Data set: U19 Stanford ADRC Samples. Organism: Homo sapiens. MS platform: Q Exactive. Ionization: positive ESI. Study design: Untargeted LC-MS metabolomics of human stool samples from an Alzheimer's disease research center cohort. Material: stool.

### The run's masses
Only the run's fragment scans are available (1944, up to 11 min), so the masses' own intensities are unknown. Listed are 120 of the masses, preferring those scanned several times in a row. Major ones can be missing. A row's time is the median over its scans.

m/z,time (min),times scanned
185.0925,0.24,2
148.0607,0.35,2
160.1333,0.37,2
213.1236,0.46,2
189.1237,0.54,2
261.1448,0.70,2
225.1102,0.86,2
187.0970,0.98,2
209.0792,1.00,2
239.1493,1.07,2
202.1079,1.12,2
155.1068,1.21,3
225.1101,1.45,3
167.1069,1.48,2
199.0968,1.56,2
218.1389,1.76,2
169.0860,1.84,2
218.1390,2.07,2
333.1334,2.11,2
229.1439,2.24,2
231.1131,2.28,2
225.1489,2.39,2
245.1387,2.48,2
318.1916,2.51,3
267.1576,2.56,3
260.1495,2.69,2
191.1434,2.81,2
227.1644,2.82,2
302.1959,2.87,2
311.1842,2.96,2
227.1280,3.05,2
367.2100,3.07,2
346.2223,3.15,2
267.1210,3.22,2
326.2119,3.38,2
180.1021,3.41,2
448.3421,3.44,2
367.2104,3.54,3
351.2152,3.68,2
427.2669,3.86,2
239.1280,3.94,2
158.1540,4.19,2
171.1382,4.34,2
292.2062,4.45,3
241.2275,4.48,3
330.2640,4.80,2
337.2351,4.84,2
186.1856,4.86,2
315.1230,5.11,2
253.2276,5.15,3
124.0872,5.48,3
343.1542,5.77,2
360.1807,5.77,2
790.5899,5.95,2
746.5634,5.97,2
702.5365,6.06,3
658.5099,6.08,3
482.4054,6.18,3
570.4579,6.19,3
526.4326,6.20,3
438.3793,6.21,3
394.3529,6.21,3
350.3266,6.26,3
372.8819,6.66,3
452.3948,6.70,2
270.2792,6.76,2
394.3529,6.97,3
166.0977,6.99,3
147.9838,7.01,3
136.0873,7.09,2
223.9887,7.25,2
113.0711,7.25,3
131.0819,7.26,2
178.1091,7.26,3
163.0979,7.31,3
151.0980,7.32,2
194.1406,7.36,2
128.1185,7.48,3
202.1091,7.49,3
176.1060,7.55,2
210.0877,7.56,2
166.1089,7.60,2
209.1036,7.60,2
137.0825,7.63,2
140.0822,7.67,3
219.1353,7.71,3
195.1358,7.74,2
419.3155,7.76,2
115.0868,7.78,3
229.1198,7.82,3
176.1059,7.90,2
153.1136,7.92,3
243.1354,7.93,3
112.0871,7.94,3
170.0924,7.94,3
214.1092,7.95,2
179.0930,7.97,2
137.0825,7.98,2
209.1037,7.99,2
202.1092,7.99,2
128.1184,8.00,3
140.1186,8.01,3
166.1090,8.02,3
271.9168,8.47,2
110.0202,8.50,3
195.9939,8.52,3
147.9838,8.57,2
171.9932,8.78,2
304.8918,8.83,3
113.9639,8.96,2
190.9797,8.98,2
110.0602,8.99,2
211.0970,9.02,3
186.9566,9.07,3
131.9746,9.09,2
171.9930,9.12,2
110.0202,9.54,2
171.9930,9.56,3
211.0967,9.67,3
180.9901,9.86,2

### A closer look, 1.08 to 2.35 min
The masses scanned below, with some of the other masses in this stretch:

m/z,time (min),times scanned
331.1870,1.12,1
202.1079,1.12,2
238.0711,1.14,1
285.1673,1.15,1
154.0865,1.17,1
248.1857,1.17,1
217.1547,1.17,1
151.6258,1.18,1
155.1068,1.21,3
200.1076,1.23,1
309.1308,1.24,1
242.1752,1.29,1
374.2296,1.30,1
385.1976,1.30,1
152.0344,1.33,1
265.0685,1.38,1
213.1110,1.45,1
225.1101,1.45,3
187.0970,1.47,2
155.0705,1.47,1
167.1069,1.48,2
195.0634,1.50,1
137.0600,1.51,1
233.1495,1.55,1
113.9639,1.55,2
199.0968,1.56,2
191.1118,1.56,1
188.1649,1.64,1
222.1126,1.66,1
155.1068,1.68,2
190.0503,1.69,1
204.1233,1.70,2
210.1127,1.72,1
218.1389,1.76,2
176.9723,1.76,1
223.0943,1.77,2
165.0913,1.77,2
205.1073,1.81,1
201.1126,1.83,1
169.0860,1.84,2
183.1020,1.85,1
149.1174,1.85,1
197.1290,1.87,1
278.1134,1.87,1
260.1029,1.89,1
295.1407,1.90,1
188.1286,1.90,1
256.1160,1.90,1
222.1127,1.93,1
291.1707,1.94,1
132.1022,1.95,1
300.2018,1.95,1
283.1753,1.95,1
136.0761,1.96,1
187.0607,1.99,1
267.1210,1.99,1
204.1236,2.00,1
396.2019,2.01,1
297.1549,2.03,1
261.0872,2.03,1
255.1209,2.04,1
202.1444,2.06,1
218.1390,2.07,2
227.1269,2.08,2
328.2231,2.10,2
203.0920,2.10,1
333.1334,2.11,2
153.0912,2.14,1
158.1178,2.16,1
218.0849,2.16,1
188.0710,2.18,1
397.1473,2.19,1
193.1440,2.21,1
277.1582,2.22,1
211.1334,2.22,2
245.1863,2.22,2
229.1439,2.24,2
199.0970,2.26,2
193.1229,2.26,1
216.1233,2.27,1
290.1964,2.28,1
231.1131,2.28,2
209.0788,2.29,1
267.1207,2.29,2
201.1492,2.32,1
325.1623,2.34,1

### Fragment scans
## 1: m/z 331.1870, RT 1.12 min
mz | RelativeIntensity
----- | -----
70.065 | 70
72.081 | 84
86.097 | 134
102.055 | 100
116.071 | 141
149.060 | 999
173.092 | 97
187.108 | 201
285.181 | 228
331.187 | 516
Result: Ion formula probably C15H27N2O6+.
Assigned peaks:
331.187 C15H27N2O6+ (precursor)
285.181 C14H25N2O4+ (CH2O2 lost)
187.108 C8H15N2O3+
173.092 C7H13N2O3+
149.060 C9H9O2+
116.071 C5H10NO2+
102.055 C4H8NO2+
86.097 C5H12N+
72.081 C4H10N+
70.065 C4H8N+

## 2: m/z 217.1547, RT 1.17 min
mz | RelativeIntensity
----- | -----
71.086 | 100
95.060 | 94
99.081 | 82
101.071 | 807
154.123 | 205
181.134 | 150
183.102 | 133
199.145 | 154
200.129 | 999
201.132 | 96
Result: C10H21N2O3+; most likely C10H20N2O3 as [M+H]+. No structure assigned. Likely class: Carboxylic acids and derivatives.
Assigned peaks:
200.129 C10H18NO3+ (NH3 lost)
199.145 C10H19N2O2+ (H2O lost)
181.134 C10H17N2O+ (2 H2O lost)
154.123 C9H16NO+ (CH5NO2 lost)
101.071 C4H9N2O+
99.081 C6H11O+
95.060 C5H7N2+
71.086 C5H11+
Chance of each structure for C10H20N2O3 [M+H]+:
CCCCCC(=O)NC(CCN)C(=O)O (in silico) 0.22
something else 0.78

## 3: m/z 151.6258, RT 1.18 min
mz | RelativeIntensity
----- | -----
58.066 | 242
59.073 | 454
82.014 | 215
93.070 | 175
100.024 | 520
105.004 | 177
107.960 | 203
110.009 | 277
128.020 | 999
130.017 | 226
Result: Not annotated.

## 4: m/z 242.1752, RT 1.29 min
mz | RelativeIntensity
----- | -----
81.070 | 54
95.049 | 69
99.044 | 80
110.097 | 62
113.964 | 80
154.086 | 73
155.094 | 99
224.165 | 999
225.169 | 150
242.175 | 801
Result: C13H24NO3+; most likely C13H23NO3 as [M+H]+. No structure assigned.
Assigned peaks:
242.175 C13H24NO3+ (precursor)
224.165 C13H22NO2+ (H2O lost)
154.086 C8H12NO2+ (C5H12O lost)
110.097 C7H12N+
99.044 C5H7O2+
95.049 C6H7O+
81.070 C6H9+

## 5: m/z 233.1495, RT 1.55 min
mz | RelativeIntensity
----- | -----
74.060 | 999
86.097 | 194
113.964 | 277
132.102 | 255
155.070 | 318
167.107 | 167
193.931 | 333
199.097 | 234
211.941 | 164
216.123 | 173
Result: Ion formula C10H21N2O4+; adduct and structure open. Likely class: Carboxylic acids and derivatives.
Assigned peaks:
216.123 C10H18NO4+ (NH3 lost)
155.070 C8H11O3+
132.102 C6H14NO2+
86.097 C5H12N+
74.060 C3H8NO+

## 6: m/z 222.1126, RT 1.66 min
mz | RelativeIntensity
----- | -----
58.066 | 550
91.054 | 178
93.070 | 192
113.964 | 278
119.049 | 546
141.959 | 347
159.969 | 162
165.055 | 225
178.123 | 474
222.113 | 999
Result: Ion formula C12H16NO3+; adduct and structure open.
Assigned peaks:
222.113 C12H16NO3+ (precursor)
178.123 C11H16NO+ (CO2 lost)
165.055 C9H9O3+ (C3H7N lost)
119.049 C8H7O+
93.070 C7H9+
91.054 C7H7+
58.066 C3H8N+

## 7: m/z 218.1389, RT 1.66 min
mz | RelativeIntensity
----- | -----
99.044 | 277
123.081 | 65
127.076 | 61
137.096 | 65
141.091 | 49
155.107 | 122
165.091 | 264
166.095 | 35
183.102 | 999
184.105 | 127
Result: C10H20NO4+; most likely C10H16O4 as [M+NH4]+. No structure assigned.
Assigned peaks:
183.102 C10H15O3+ (H2O + NH3 lost)
165.091 C10H13O2+ (2 H2O + NH3 lost)
155.107 C9H15O2+ (CH5NO2 lost)
141.091 C8H13O2+ (C2H7NO2 lost)
137.096 C9H13O+
127.076 C7H11O2+ (C3H9NO2 lost)
123.081 C8H11O+
99.044 C5H7O2+
Chance of each structure for C10H16O4 [M+NH4]+:
6,9-dioxo-decanoic acid, CC(=O)CCC(=O)CCCCC(=O)O 0.18
something else 0.82

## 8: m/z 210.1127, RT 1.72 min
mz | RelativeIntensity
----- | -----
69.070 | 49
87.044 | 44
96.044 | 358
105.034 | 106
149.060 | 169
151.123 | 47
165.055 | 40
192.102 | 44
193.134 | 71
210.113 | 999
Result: Ion formula C11H16NO3+; adduct and structure open.
Assigned peaks:
210.113 C11H16NO3+ (precursor)
192.102 C11H14NO2+ (H2O lost)
165.055 C9H9O3+ (C2H7N lost)
149.060 C9H9O2+ (C2H7NO lost)
105.034 C7H5O+
96.044 C5H6NO+
87.044 C4H7O2+
69.070 C5H9+

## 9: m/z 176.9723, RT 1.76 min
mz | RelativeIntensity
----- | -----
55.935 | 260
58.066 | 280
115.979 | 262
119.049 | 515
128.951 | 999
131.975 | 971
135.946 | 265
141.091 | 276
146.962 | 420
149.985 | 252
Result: Reads as inorganic or metal-containing ion.

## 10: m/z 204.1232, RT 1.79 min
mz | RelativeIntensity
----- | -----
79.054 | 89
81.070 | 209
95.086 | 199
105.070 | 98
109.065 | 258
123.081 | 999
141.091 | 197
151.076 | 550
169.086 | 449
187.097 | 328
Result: Ion formula C9H18NO4+; adduct and structure open.
Assigned peaks:
187.097 C9H15O4+ (NH3 lost)
169.086 C9H13O3+ (H2O + NH3 lost)
151.076 C9H11O2+ (2 H2O + NH3 lost)
141.091 C8H13O2+ (CH5NO2 lost)
123.081 C8H11O+
109.065 C7H9O+
105.070 C8H9+
95.086 C7H11+
81.070 C6H9+
79.054 C6H7+

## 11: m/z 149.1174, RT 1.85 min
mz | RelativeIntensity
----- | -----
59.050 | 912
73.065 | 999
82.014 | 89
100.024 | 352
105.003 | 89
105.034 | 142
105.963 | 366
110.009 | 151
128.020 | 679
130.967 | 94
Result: C7H17O3+; most likely C7H16O3 as [M+H]+. No structure assigned. Likely class: Organooxygen compounds.
Assigned peaks:
73.065 C4H9O+ (C3H8O2 lost)
59.050 C3H7O+ (C4H10O2 lost)

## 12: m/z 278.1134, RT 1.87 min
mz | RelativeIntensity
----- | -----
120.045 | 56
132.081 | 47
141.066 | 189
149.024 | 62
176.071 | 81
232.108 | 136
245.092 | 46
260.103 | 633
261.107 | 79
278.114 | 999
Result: Ion formula C13H16N3O4+; adduct and structure open.
Assigned peaks:
278.114 C13H16N3O4+ (precursor)
260.103 C13H14N3O3+ (H2O lost)
232.108 C12H14N3O2+ (CH2O2 lost)
176.071 C10H10NO2+
149.024 C8H5O3+
141.066 C6H9N2O2+
132.081 C9H10N+
120.045 C7H6NO+

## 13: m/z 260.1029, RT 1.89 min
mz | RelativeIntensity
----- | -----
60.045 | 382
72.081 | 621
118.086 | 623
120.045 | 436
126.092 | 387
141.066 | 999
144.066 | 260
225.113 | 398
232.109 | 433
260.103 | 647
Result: C13H14N3O3+; most likely C13H13N3O3 as [M+H]+. No structure assigned. This scan alone may not settle the call.
Assigned peaks:
260.103 C13H14N3O3+ (precursor)
232.109 C12H14N3O2+ (CO lost)
144.066 C6H10NO3+
141.066 C6H9N2O2+
120.045 C7H6NO+
60.045 C2H6NO+

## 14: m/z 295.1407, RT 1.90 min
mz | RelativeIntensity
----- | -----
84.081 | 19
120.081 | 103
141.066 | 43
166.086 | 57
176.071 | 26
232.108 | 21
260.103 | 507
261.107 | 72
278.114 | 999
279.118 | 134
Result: C13H19N4O4+; most likely C13H15N3O4 as [M+NH4]+. No structure assigned.
Assigned peaks:
278.114 C13H16N3O4+ (NH3 lost)
260.103 C13H14N3O3+ (H2O + NH3 lost)
166.086 C9H12NO2+
141.066 C6H9N2O2+
120.081 C8H10N+

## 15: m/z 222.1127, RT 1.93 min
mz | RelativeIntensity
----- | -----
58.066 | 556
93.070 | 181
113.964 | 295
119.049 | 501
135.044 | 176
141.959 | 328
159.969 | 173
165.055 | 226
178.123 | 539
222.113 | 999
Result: Ion formula C12H16NO3+; adduct and structure open.
Assigned peaks:
222.113 C12H16NO3+ (precursor)
178.123 C11H16NO+ (CO2 lost)
165.055 C9H9O3+ (C3H7N lost)
135.044 C8H7O2+ (C4H9NO lost)
119.049 C8H7O+
93.070 C7H9+
58.066 C3H8N+

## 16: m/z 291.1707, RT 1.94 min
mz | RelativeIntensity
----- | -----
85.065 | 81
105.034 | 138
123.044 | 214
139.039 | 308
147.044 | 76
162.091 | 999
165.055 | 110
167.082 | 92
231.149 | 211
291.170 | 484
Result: Ion formula probably C16H23N2O3+.
Assigned peaks:
291.170 C16H23N2O3+ (precursor)
231.149 C14H19N2O+ (C2H4O2 lost)
167.082 C8H11N2O2+
165.055 C9H9O3+
162.091 C10H12NO+
147.044 C9H7O2+
139.039 C7H7O3+
123.044 C7H7O2+
105.034 C7H5O+
85.065 C5H9O+

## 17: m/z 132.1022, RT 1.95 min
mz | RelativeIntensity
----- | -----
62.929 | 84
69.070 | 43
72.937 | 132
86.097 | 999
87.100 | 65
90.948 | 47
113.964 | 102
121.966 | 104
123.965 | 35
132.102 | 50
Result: C6H14NO2+; most likely C6H13NO2 as [M+H]+. No structure assigned. Likely class: Carboxylic acids and derivatives.
Assigned peaks:
132.102 C6H14NO2+ (precursor)
86.097 C5H12N+ (CH2O2 lost)
69.070 C5H9+ (CH5NO2 lost)
Chance of each structure for C6H13NO2 [M+H]+:
Leucine, CC(C)CC(N)C(=O)O 0.32
Isoleucine, CCC(C)C(N)C(=O)O 0.13
something else 0.55

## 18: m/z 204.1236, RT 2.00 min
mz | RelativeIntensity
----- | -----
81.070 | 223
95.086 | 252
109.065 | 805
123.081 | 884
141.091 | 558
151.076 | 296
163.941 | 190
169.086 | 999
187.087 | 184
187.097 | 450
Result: C9H18NO4+; most likely C9H14O4 as [M+NH4]+. No structure assigned.
Assigned peaks:
187.097 C9H15O4+ (NH3 lost)
169.086 C9H13O3+ (H2O + NH3 lost)
151.076 C9H11O2+ (2 H2O + NH3 lost)
141.091 C8H13O2+ (CH5NO2 lost)
123.081 C8H11O+
109.065 C7H9O+
95.086 C7H11+
81.070 C6H9+

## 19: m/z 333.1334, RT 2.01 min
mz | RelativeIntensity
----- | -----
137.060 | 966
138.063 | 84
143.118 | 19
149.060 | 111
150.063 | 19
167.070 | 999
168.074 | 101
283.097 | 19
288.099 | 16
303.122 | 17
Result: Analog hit: Epiafzelechin Trimethyl Ether | COc1ccc(C2Oc3cc(OC)cc(OC)c3CC2O)cc1 | [M+H]+ | delta +15.9949 | +O. Ion C18H21O6+, neutral C18H20O6. The scaffold is a hypothesis.
Assigned peaks:
167.070 C9H11O3+
137.060 C8H9O2+

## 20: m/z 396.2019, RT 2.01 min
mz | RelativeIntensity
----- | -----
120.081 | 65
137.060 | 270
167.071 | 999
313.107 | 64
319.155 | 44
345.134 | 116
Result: C20H30NO7+; most likely C20H26O7 as [M+NH4]+. No structure assigned.
Assigned peaks:
319.155 C18H23O5+ (C2H7NO2 lost)
167.071 C9H11O3+
137.060 C8H9O2+

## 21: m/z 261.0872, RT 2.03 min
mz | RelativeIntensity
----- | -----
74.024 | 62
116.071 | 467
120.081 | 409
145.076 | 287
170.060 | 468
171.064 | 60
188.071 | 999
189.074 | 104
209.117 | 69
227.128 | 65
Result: C13H13N2O4+; most likely C13H12N2O4 as [M+H]+. No structure assigned.
Assigned peaks:
188.071 C11H10NO2+ (C2H3NO2 lost)
170.060 C11H8NO+ (C2H5NO3 lost)
145.076 C9H9N2+
120.081 C8H10N+
74.024 C2H4NO2+
Chance of each structure for C13H12N2O4 [M+H]+:
O=C(O)C1Cc2c([nH]c3ccccc23)C(C(=O)O)N1 0.49
something else 0.51

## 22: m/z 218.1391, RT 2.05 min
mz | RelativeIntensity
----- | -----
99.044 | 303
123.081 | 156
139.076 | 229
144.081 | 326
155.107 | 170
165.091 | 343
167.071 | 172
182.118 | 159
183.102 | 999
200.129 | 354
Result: Ion formula C10H20NO4+; adduct and structure open.
Assigned peaks:
200.129 C10H18NO3+ (H2O lost)
183.102 C10H15O3+ (H2O + NH3 lost)
182.118 C10H16NO2+ (2 H2O lost)
165.091 C10H13O2+ (2 H2O + NH3 lost)
155.107 C9H15O2+ (CH5NO2 lost)
139.076 C8H11O2+
123.081 C8H11O+
99.044 C5H7O2+

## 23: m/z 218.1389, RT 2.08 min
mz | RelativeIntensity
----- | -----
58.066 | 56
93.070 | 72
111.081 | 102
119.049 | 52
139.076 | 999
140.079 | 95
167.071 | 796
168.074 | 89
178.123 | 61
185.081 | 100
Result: C10H20NO4+; most likely C10H16O4 as [M+NH4]+. No structure assigned.
Assigned peaks:
139.076 C8H11O2+
119.049 C8H7O+
111.081 C7H11O+
93.070 C7H9+

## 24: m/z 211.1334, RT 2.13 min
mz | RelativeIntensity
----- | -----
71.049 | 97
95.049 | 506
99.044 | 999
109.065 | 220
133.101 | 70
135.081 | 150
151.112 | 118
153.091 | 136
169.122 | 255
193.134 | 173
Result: Ion formula C12H19O3+; adduct and structure open.
Assigned peaks:
169.122 C10H17O2+ (C2H2O lost)
153.091 C9H13O2+ (C3H6O lost)
151.112 C10H15O+ (C2H4O2 lost)
135.081 C9H11O+ (C3H8O2 lost)
133.101 C10H13+ (C2H6O3 lost)
109.065 C7H9O+
99.044 C5H7O2+
95.049 C6H7O+
71.049 C4H7O+

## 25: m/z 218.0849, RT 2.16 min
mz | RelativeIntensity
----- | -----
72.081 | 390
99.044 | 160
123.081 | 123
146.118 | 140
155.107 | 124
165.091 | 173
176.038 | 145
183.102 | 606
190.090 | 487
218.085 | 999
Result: Neutral losses: CO to 190.090, C3H6 to 176.038. Fragments with one fitting formula: 155.107 C9H15O2+, 146.118 C7H16NO2+, 123.081 C8H11O+, 99.044 C5H7O2+, 72.081 C4H10N+.

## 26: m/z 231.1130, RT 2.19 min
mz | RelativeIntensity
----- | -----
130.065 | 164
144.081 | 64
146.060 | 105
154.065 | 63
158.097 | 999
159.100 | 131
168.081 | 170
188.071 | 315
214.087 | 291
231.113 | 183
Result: Neutral formula C13H14N2O2 ([M+H]+); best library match Tetrahydroharman-3-carboxylic acid, SMILES CC1NC(C(=O)O)Cc2c1[nH]c1ccccc21.
Assigned peaks:
231.113 C13H15N2O2+ (precursor)
214.087 C13H12NO2+ (NH3 lost)
188.071 C11H10NO2+ (C2H5N lost)
168.081 C12H10N+ (CH5NO2 lost)
158.097 C11H12N+ (C2H3NO2 lost)
154.065 C11H8N+ (C2H7NO2 lost)
146.060 C9H8NO+ (C4H7NO lost)
144.081 C10H10N+ (C3H5NO2 lost)
130.065 C9H8N+ indolylmethyl (quinolinium)

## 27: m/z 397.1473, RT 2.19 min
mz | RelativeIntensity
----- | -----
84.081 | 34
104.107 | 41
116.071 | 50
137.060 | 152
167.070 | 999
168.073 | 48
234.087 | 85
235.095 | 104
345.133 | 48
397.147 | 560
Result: C17H26NaO9+; most likely C17H26O9 as [M+Na]+. No structure assigned.
Assigned peaks:
397.147 C17H26NaO9+ (precursor)
235.095 C11H16NaO4+
167.070 C9H11O3+
137.060 C8H9O2+
Chance of each structure for C17H26O9 [M+Na]+:
Dihydrosyringin, COc1cc(CCCO)cc(OC)c1OC1OC(CO)C(O)C(O)C1O 0.41
something else 0.59

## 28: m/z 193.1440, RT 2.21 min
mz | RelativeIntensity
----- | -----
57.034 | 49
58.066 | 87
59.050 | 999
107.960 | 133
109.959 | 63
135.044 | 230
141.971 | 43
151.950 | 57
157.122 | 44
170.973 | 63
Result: C9H21O4+; most likely C9H20O4 as [M+H]+. No structure assigned.
Assigned peaks:
157.122 C9H17O2+ (2 H2O lost)
59.050 C3H7O+
57.034 C3H5O+
Chance of each structure for C9H20O4 [M+H]+:
2-[2-(2-hydroxypropoxy)propoxy]propan-1-ol, CC(O)COC(C)COC(C)CO 0.34
3-[3-(3-hydroxypropoxy)propoxy]propan-1-ol, OCCCOCCCOCCCO 0.28
1-[2-(2-hydroxypropoxy)propoxy]propan-2-ol, CC(O)COCC(C)OCC(C)O 0.05
something else 0.33

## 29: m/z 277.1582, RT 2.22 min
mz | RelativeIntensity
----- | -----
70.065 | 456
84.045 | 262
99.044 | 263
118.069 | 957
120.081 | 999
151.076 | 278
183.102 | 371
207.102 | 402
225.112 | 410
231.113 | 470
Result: C12H25N2O3S+; most likely C12H24N2O3S as [M+H]+. No structure assigned. Likely class: Carboxylic acids and derivatives.
Assigned peaks:
183.102 C10H15O3+
151.076 C9H11O2+
120.081 C8H10N+
118.069 C5H12NS+
99.044 C5H7O2+
84.045 C4H6NO+
70.065 C4H8N+

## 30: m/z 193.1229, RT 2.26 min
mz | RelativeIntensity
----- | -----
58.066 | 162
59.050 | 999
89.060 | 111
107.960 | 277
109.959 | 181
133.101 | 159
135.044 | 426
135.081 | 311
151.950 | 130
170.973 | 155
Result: Ion formula C12H17O2+; adduct and structure open.
Assigned peaks:
135.081 C9H11O+ (C3H6O lost)
135.044 C8H7O2+ (C4H10 lost)
133.101 C10H13+ (C2H4O2 lost)
59.050 C3H7O+
Chance of each structure for C12H16O2 [M+H]+:
4-Methyl-2-(1-phenylethyl)-1,3-dioxolane, CC1COC(C(C)c2ccccc2)O1 0.18
something else 0.82

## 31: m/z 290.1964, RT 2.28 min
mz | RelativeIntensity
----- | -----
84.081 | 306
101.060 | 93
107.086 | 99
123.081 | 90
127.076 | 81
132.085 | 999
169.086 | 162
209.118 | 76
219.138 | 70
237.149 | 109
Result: Ion formula probably C14H28NO5+. Much of the strong signal is not assigned to this ion.

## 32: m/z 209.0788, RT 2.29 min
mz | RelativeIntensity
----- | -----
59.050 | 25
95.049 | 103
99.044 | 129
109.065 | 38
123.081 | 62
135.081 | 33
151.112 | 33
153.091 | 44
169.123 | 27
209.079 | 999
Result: C9H14NaO4+; most likely C9H14O4 as [M+Na]+. No structure assigned. Another ion of the same compound would help confirm this.
Assigned peaks:
209.079 C9H14NaO4+ (precursor)
135.081 C9H11O+
123.081 C8H11O+ (CH3NaO3 lost)
109.065 C7H9O+
99.044 C5H7O2+
95.049 C6H7O+
59.050 C3H7O+

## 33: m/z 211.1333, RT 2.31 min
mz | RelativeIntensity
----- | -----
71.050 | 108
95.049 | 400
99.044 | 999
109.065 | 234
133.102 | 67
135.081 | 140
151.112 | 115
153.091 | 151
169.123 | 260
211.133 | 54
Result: Ion formula C12H19O3+; adduct and structure open.
Assigned peaks:
211.133 C12H19O3+ (precursor)
169.123 C10H17O2+ (C2H2O lost)
153.091 C9H13O2+ (C3H6O lost)
151.112 C10H15O+ (C2H4O2 lost)
135.081 C9H11O+ (C3H8O2 lost)
133.102 C10H13+ (C2H6O3 lost)
109.065 C7H9O+
99.044 C5H7O2+
95.049 C6H7O+
71.050 C4H7O+

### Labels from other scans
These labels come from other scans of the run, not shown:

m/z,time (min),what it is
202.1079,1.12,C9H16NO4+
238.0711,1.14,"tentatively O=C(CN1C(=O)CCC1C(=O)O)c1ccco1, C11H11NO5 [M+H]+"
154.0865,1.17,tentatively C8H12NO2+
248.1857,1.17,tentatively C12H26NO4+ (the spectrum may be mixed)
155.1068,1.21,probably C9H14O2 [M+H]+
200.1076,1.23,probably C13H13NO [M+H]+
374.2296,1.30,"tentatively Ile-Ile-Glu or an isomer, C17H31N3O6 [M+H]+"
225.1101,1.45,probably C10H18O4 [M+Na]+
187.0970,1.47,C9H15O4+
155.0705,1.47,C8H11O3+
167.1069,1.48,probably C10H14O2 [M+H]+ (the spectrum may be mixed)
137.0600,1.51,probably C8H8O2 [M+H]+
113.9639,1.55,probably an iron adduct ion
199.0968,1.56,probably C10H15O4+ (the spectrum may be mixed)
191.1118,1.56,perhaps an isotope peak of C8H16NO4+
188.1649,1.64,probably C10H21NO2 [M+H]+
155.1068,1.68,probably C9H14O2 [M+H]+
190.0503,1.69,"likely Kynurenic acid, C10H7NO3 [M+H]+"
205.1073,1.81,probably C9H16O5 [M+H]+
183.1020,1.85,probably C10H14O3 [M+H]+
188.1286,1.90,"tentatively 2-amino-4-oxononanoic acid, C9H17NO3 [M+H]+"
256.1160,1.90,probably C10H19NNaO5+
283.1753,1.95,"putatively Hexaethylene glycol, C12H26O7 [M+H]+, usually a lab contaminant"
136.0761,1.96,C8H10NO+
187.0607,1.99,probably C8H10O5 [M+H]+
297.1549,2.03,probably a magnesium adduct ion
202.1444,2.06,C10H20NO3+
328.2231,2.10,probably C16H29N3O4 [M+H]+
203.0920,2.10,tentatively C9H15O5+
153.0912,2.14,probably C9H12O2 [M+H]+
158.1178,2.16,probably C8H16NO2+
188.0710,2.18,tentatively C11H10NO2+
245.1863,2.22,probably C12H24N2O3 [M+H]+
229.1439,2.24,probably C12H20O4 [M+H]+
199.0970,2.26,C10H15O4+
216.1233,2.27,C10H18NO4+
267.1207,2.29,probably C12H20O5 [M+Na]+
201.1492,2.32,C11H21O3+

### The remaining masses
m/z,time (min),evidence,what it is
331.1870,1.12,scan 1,tentatively C15H27N2O6+
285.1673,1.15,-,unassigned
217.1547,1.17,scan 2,probably C10H20N2O3 [M+H]+
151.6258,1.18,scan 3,unassigned
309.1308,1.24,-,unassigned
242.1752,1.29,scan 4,probably C13H23NO3 [M+H]+
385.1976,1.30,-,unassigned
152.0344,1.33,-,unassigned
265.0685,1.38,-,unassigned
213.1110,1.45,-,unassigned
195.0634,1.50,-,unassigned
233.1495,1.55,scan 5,C10H21N2O4+
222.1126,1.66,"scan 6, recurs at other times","C12H16NO3+ (perhaps background, or a peak's tail)"
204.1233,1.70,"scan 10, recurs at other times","C9H18NO4+ (perhaps background, or a peak's tail)"
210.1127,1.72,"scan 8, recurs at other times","C11H16NO3+ (perhaps background, or a peak's tail)"
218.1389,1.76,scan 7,probably C10H16O4 [M+NH4]+
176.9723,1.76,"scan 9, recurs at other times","probably an inorganic or metal-containing ion (perhaps background, or a peak's tail)"
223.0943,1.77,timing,probably [M+Na]+ of the molecule that gives 218.1389 (C10H16O4)
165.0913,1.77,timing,probably [M+H-2H2O]+ of the molecule that gives 218.1389 (C10H16O4)
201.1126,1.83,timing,probably [M+H]+ of the molecule that gives 218.1389 (C10H16O4)
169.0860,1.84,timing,probably [M+H-2H2O]+ of the molecule that gives 205.1073 (C9H16O5)
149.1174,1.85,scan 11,probably C7H16O3 [M+H]+
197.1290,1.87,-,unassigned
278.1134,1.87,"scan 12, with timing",probably [M+H]+ of the molecule that gives 295.1407 (C13H15N3O4)
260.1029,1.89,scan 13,probably C13H13N3O3 [M+H]+
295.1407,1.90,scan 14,probably C13H15N3O4 [M+NH4]+
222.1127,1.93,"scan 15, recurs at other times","C12H16NO3+ (perhaps background, or a peak's tail)"
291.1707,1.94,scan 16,tentatively C16H23N2O3+
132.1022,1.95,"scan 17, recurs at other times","probably C6H13NO2 [M+H]+ (perhaps background, or a peak's tail)"
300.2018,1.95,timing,"probably [M+NH4]+ of the molecule that gives 283.1753 (putatively Hexaethylene glycol), usually a lab contaminant"
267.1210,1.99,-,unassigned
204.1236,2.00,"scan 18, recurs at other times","probably C9H14O4 [M+NH4]+ (perhaps background, or a peak's tail)"
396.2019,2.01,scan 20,probably C20H26O7 [M+NH4]+
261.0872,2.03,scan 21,probably C13H12N2O4 [M+H]+
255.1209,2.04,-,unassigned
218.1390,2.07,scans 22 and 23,probably C10H16O4 [M+NH4]+
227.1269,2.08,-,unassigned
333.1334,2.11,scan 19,probably C18H20O6 [M+H]+
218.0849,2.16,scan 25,unassigned
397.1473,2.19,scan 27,probably C17H26O9 [M+Na]+
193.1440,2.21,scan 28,probably C9H20O4 [M+H]+
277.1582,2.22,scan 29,probably C12H24N2O3S [M+H]+
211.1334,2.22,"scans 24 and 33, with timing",probably [M+H-H2O]+ of the molecule that gives 229.1439 (C12H20O4)
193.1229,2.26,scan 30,C12H17O2+
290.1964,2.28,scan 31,tentatively C14H28NO5+ (the spectrum may be mixed)
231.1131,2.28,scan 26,"putatively Tetrahydroharman-3-carboxylic acid, C13H14N2O2 [M+H]+"
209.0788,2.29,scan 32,probably C9H14O4 [M+Na]+
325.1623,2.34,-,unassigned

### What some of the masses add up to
- At 1.76 min, 4 masses probably come from one molecule, C10H16O4: 218.1389 [M+NH4]+, 201.1126 [M+H]+, 223.0943 [M+Na]+ and 165.0913 [M+H-2H2O]+.
- At 1.81 min, 2 masses probably come from one molecule, C9H16O5: 205.1073 [M+H]+ and 169.0860 [M+H-2H2O]+.
- At 1.90 min, 2 masses probably come from one molecule, C13H15N3O4: 295.1407 [M+NH4]+ and 278.1134 [M+H]+.
- At 1.95 min, 2 masses probably come from one molecule, putatively Hexaethylene glycol (C12H26O7), usually a lab contaminant: 283.1753 [M+H]+ and 300.2018 [M+NH4]+.
- At 2.24 min, 2 masses probably come from one molecule, C12H20O4: 229.1439 [M+H]+ and 211.1334 [M+H-H2O]+.